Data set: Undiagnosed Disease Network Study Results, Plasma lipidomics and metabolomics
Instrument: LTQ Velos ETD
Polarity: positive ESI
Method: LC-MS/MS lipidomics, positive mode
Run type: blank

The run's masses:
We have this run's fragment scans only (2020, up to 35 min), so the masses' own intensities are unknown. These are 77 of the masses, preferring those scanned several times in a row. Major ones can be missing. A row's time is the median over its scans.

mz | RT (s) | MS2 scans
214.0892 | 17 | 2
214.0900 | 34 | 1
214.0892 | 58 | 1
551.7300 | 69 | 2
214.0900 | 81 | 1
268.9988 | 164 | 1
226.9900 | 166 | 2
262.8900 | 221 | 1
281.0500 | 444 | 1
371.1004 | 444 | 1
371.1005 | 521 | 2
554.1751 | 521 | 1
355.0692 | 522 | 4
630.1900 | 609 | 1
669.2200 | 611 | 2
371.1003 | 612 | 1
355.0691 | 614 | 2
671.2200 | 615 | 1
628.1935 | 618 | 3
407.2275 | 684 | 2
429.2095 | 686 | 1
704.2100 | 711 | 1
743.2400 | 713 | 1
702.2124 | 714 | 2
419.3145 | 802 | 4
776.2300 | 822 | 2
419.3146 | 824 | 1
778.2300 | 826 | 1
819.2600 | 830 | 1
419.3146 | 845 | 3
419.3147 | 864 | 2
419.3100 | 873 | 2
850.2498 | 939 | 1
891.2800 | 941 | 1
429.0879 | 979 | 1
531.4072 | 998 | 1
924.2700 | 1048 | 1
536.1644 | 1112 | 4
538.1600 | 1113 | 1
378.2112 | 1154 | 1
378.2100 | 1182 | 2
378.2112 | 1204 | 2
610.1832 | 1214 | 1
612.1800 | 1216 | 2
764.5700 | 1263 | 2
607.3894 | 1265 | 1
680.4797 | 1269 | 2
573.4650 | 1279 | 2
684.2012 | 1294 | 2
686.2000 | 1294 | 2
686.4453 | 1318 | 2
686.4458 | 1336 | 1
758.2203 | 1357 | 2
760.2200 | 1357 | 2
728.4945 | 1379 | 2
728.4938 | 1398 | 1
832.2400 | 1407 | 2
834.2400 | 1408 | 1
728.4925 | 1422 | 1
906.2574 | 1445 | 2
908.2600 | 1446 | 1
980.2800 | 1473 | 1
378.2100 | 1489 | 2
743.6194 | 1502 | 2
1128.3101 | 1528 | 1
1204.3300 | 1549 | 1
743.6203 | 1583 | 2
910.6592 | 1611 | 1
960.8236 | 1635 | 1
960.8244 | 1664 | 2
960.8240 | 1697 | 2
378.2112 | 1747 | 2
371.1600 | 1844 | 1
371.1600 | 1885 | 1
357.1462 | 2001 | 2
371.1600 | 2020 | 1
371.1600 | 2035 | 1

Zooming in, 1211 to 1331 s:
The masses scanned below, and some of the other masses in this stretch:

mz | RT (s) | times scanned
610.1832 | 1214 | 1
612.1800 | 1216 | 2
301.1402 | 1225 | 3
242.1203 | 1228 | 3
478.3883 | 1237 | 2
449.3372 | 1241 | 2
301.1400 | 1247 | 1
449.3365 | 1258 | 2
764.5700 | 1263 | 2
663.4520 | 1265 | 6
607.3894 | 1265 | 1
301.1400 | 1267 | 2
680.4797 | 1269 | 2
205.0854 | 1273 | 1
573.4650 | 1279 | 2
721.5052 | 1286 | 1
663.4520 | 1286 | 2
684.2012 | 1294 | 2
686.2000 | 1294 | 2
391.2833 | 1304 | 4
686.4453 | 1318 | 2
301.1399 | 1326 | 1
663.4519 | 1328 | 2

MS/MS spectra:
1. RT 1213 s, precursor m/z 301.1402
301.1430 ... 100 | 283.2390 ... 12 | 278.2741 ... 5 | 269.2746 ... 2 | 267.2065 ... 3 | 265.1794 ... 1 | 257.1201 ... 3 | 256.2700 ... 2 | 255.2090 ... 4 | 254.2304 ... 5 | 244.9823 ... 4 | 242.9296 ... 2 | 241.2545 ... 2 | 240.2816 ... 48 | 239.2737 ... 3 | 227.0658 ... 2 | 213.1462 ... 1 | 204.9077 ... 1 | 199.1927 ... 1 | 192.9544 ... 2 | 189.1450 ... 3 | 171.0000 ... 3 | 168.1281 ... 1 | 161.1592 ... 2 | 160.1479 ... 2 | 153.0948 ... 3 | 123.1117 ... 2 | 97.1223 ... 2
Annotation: Composition C16H22NaO4+; not identified further. This ion alone may not settle the call.

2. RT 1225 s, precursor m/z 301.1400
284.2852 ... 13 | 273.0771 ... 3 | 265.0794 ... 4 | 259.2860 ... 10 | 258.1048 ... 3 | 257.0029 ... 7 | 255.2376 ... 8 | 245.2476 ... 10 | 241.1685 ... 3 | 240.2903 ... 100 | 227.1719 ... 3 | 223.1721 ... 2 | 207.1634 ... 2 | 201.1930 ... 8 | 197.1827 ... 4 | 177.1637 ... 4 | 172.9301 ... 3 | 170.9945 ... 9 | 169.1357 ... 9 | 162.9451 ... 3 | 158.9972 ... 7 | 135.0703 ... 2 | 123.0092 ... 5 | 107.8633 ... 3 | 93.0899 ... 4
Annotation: Composition C16H22NaO4+; not identified further. This ion alone may not settle the call.

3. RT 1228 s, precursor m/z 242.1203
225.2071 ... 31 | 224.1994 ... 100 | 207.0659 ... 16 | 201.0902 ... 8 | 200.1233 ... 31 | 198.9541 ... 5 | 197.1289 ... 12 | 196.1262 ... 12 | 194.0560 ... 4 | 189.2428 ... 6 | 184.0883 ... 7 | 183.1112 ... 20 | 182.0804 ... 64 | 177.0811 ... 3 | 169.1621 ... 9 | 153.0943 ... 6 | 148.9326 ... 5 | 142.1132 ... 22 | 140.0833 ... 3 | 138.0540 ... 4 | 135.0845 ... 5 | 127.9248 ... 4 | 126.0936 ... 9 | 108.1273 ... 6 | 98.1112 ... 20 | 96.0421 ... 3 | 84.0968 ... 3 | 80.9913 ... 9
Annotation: Best ion formula, uncertain: C12H20NO2S+. This scan alone may not settle the call. Much of the strong signal is not assigned to this ion.

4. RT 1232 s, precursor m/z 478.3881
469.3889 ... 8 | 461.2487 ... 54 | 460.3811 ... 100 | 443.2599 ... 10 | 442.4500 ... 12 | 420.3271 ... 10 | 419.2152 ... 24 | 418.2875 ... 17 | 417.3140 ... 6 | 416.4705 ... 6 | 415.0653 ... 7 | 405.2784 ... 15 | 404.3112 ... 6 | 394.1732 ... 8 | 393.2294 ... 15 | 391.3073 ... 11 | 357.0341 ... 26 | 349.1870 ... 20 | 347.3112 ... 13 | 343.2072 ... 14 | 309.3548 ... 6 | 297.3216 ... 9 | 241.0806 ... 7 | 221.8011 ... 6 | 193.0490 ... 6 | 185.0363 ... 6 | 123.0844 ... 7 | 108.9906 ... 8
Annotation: Best ion formula, uncertain: C29H52NO4+. Much of the strong signal is not assigned to this ion.

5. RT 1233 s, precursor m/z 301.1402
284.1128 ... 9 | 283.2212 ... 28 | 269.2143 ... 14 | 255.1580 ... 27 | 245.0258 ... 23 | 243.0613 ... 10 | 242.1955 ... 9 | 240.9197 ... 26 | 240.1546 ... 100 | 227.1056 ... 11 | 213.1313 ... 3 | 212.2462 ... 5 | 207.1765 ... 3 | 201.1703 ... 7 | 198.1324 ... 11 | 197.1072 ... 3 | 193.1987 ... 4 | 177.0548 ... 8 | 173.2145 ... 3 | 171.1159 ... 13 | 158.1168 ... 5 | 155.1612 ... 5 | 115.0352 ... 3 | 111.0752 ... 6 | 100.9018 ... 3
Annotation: Composition C16H22NaO4+; not identified further. This ion alone may not settle the call.

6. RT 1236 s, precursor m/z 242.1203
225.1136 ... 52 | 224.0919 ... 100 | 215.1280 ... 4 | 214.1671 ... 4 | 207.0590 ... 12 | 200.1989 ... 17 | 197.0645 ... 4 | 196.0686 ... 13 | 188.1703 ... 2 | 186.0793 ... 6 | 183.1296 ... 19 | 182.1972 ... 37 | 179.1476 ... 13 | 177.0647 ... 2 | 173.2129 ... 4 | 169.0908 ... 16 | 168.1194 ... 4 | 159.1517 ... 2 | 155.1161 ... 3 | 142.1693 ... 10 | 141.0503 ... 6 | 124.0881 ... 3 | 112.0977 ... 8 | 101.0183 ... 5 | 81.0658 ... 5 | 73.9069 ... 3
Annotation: Best ion formula, uncertain: C12H20NO2S+. This scan alone may not settle the call. Much of the strong signal is not assigned to this ion.

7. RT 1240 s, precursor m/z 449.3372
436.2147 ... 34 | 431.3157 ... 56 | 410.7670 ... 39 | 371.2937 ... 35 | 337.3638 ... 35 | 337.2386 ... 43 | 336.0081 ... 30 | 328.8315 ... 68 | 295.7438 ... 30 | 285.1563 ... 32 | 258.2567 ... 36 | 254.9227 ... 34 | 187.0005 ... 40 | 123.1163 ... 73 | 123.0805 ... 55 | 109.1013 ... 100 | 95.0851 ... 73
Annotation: Best ion formula, uncertain: C26H45N2O4+. Confidence 0.55.
Peaks: 371.2937 C25H39O2+ (CH6N2O2 lost) | 337.2386 C20H33O4+ (C6H12N2 lost) | 123.1163 C9H15+ | 123.0805 C8H11O+ | 109.1013 C8H13+ | 95.0851 C7H11+

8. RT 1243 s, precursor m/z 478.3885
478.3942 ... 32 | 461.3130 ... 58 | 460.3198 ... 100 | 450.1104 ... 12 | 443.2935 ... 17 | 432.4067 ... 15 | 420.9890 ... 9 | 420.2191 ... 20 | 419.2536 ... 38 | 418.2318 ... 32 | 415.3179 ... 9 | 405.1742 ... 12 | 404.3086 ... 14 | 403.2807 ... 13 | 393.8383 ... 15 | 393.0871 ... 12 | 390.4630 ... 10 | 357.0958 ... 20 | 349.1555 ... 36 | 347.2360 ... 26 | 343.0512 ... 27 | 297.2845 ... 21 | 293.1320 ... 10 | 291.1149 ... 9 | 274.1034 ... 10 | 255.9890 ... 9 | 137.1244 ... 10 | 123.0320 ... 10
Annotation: Best ion formula, uncertain: C29H52NO4+. This scan alone may not settle the call. Much of the strong signal is not assigned to this ion.

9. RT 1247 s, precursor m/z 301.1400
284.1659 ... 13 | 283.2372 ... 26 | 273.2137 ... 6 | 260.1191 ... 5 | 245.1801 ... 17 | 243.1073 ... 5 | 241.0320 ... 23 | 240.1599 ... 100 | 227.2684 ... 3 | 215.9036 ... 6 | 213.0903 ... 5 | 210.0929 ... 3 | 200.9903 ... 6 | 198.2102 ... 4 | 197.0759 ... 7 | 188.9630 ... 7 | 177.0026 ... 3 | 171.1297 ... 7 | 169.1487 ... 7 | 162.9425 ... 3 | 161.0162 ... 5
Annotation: Composition C16H22NaO4+; not identified further. This ion alone may not settle the call.

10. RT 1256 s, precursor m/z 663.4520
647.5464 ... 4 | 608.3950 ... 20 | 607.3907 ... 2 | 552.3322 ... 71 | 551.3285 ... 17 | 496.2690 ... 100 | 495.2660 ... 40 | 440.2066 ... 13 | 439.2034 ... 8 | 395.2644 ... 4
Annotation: [M+H]+ of C42H63O4P, probably Tris(2,4-di-tert-butylphenyl)phosphate, CC(C)(C)c1ccc(OP(=O)(Oc2ccc(C(C)(C)C)cc2C(C)(C)C)Oc2ccc(C(C)(C)C)cc2C(C)(C)C)c(C(C)(C)C)c1. Confidence 0.81. Likely class: Organic phosphoric acids and derivatives.
Ranked candidates for C42H63O4P [M+H]+: Tris(2,4-di-tert-butylphenyl)phosphate, CC(C)(C)c1ccc(OP(=O)(Oc2ccc(C(C)(C)C)cc2C(C)(C)C)Oc2ccc(C(C)(C)C)cc2C(C)(C)C)c(C(C)(C)C)c1 (0.81) | none of these (0.19)
Peaks: 608.3950 C38H57O4P+• | 552.3322 C34H49O4P+• | 551.3285 C34H48O4P+ (C8H16 lost) | 495.2660 C30H40O4P+ (C12H24 lost) | 439.2034 C26H32O4P+

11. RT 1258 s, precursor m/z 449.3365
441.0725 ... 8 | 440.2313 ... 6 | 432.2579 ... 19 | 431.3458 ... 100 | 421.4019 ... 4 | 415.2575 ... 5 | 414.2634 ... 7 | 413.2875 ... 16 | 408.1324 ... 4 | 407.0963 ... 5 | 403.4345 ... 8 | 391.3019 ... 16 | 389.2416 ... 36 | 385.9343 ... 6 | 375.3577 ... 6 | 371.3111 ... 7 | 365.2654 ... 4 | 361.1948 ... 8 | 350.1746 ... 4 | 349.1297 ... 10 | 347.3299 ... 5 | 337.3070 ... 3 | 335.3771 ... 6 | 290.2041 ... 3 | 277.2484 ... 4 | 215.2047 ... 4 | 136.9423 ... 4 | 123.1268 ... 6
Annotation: Best ion formula, uncertain: C26H45N2O4+. This scan alone may not settle the call. Much of the strong signal is not assigned to this ion.

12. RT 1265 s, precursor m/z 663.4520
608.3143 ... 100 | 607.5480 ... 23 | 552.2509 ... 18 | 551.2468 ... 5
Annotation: Composition C42H64O4P+; not identified further. This scan alone may not settle the call. Much of the strong signal is not assigned to this ion.

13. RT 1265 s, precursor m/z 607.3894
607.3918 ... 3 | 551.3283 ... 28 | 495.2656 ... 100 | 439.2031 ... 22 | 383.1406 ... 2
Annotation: Likely formula C38H55O4P ([M+H]+, ion C38H56O4P+). Confidence 0.88. Likely class: Organic phosphoric acids and derivatives.
Ranked candidates for C38H55O4P [M+H]+: CC(C)(C)c1ccc(OP(=O)(Oc2ccc(C(C)(C)C)cc2C(C)(C)C)Oc2ccc(C(C)(C)C)cc2C(C)(C)C)cc1 (in silico) (0.16) | (2-tert-butylphenyl) bis(2,4-ditert-butylphenyl) phosphate, CC(C)(C)c1ccc(OP(=O)(Oc2ccccc2C(C)(C)C)Oc2ccc(C(C)(C)C)cc2C(C)(C)C)c(C(C)(C)C)c1 (0.04) | none of these (0.80)
Peaks: 607.3918 C38H56O4P+ precursor | 551.3283 C34H48O4P+ (C4H8 lost) | 495.2656 C30H40O4P+ (C8H16 lost) | 439.2031 C26H32O4P+ (C12H24 lost)

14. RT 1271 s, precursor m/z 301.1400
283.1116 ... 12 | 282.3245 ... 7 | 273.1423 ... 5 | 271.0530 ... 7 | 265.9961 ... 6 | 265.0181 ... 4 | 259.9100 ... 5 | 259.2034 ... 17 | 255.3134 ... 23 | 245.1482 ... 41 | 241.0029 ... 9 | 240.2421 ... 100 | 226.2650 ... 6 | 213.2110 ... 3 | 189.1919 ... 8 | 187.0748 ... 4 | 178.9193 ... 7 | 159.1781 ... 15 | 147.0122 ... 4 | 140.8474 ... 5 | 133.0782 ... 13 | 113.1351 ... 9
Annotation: Composition C16H22NaO4+; not identified further. This ion alone may not settle the call.

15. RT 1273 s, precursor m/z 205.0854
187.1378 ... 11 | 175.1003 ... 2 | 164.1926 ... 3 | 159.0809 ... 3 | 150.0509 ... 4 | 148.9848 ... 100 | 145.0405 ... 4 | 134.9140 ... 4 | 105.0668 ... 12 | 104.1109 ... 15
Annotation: Best ion formula, uncertain: C12H13O3+. This scan alone may not settle the call. Much of the strong signal is not assigned to this ion.

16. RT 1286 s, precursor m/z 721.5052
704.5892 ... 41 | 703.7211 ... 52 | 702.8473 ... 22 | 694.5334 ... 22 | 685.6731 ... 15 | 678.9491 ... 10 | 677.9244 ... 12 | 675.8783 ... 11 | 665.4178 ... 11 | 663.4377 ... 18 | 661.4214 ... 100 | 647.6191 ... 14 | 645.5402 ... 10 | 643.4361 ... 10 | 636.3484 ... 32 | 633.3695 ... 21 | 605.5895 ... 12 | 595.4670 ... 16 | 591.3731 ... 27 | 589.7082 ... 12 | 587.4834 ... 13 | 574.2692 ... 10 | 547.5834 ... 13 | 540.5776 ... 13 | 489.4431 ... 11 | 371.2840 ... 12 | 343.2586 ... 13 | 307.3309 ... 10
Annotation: Best ion formula, uncertain: C38H73O12+. This scan alone may not settle the call.

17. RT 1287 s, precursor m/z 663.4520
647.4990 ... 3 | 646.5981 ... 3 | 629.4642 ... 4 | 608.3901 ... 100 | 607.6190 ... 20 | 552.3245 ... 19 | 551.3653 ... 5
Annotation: Composition C42H64O4P+; not identified further. This scan alone may not settle the call. Much of the strong signal is not assigned to this ion.

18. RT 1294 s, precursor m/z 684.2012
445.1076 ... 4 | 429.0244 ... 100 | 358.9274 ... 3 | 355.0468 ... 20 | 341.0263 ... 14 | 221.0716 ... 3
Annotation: Reads as siloxane background ion. This scan alone may not settle the call. Confidence 0.93.

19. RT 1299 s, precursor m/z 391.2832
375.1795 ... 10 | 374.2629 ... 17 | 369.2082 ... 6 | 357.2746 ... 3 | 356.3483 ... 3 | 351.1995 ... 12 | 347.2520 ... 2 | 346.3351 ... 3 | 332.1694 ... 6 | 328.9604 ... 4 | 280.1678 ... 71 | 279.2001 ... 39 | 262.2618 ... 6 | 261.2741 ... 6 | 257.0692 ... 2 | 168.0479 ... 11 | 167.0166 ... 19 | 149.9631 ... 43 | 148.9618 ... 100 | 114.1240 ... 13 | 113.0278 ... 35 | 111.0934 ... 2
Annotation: Best ion formula, uncertain: C24H39O4+. This scan alone may not settle the call. Much of the strong signal is not assigned to this ion.

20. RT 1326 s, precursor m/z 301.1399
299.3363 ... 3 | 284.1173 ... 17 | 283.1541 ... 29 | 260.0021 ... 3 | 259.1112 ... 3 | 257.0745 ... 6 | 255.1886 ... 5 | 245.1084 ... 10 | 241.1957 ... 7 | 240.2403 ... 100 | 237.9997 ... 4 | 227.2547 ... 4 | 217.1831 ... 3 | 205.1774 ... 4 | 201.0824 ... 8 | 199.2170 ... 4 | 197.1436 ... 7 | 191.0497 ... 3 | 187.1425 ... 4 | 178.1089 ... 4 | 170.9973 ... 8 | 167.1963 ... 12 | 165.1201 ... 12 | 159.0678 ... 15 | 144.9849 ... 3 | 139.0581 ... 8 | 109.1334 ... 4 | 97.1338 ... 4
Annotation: Composition C16H22NaO4+; not identified further. This ion alone may not settle the call.

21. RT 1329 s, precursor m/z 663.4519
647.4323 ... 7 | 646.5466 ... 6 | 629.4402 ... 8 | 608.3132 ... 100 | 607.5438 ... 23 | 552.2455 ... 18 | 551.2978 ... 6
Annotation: Composition C42H64O4P+; not identified further. This scan alone may not settle the call. Much of the strong signal is not assigned to this ion.

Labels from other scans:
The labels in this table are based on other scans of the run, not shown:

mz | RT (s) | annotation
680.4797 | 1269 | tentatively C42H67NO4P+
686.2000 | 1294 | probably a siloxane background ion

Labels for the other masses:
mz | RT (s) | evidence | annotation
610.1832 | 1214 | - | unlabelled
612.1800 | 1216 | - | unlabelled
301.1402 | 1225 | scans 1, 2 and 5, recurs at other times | probably C16H22NaO4+ (perhaps background, or a peak's tail)
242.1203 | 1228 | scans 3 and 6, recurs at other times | tentatively C12H20NO2S+ (the spectrum may be mixed) (perhaps background, or a peak's tail)
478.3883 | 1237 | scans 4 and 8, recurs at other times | tentatively C29H52NO4+ (the spectrum may be mixed) (perhaps background, or a peak's tail)
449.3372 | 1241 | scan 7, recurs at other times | tentatively C26H45N2O4+ (perhaps background, or a peak's tail)
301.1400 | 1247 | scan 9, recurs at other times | probably C16H22NaO4+ (perhaps background, or a peak's tail)
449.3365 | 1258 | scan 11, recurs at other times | tentatively C26H45N2O4+ (the spectrum may be mixed) (perhaps background, or a peak's tail)
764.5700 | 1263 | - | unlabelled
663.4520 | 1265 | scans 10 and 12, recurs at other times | likely Tris(2,4-di-tert-butylphenyl)phosphate, C42H63O4P [M+H]+, usually a lab contaminant (perhaps background, or a peak's tail)
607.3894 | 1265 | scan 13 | probably C38H55O4P [M+H]+
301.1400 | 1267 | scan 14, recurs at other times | probably C16H22NaO4+ (perhaps background, or a peak's tail)
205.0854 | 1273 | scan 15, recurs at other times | tentatively C12H13O3+ (the spectrum may be mixed) (perhaps background, or a peak's tail)
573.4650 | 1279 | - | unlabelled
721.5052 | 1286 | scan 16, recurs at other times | tentatively C38H73O12+ (perhaps background, or a peak's tail)
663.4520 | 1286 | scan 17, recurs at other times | probably C42H64O4P+ (the spectrum may be mixed) (perhaps background, or a peak's tail)
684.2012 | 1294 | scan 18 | probably a siloxane background ion
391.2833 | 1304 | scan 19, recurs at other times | tentatively C24H39O4+ (the spectrum may be mixed) (perhaps background, or a peak's tail)
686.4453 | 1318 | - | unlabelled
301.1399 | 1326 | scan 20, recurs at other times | probably C16H22NaO4+ (perhaps background, or a peak's tail)
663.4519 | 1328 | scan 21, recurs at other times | probably C42H64O4P+ (the spectrum may be mixed) (perhaps background, or a peak's tail)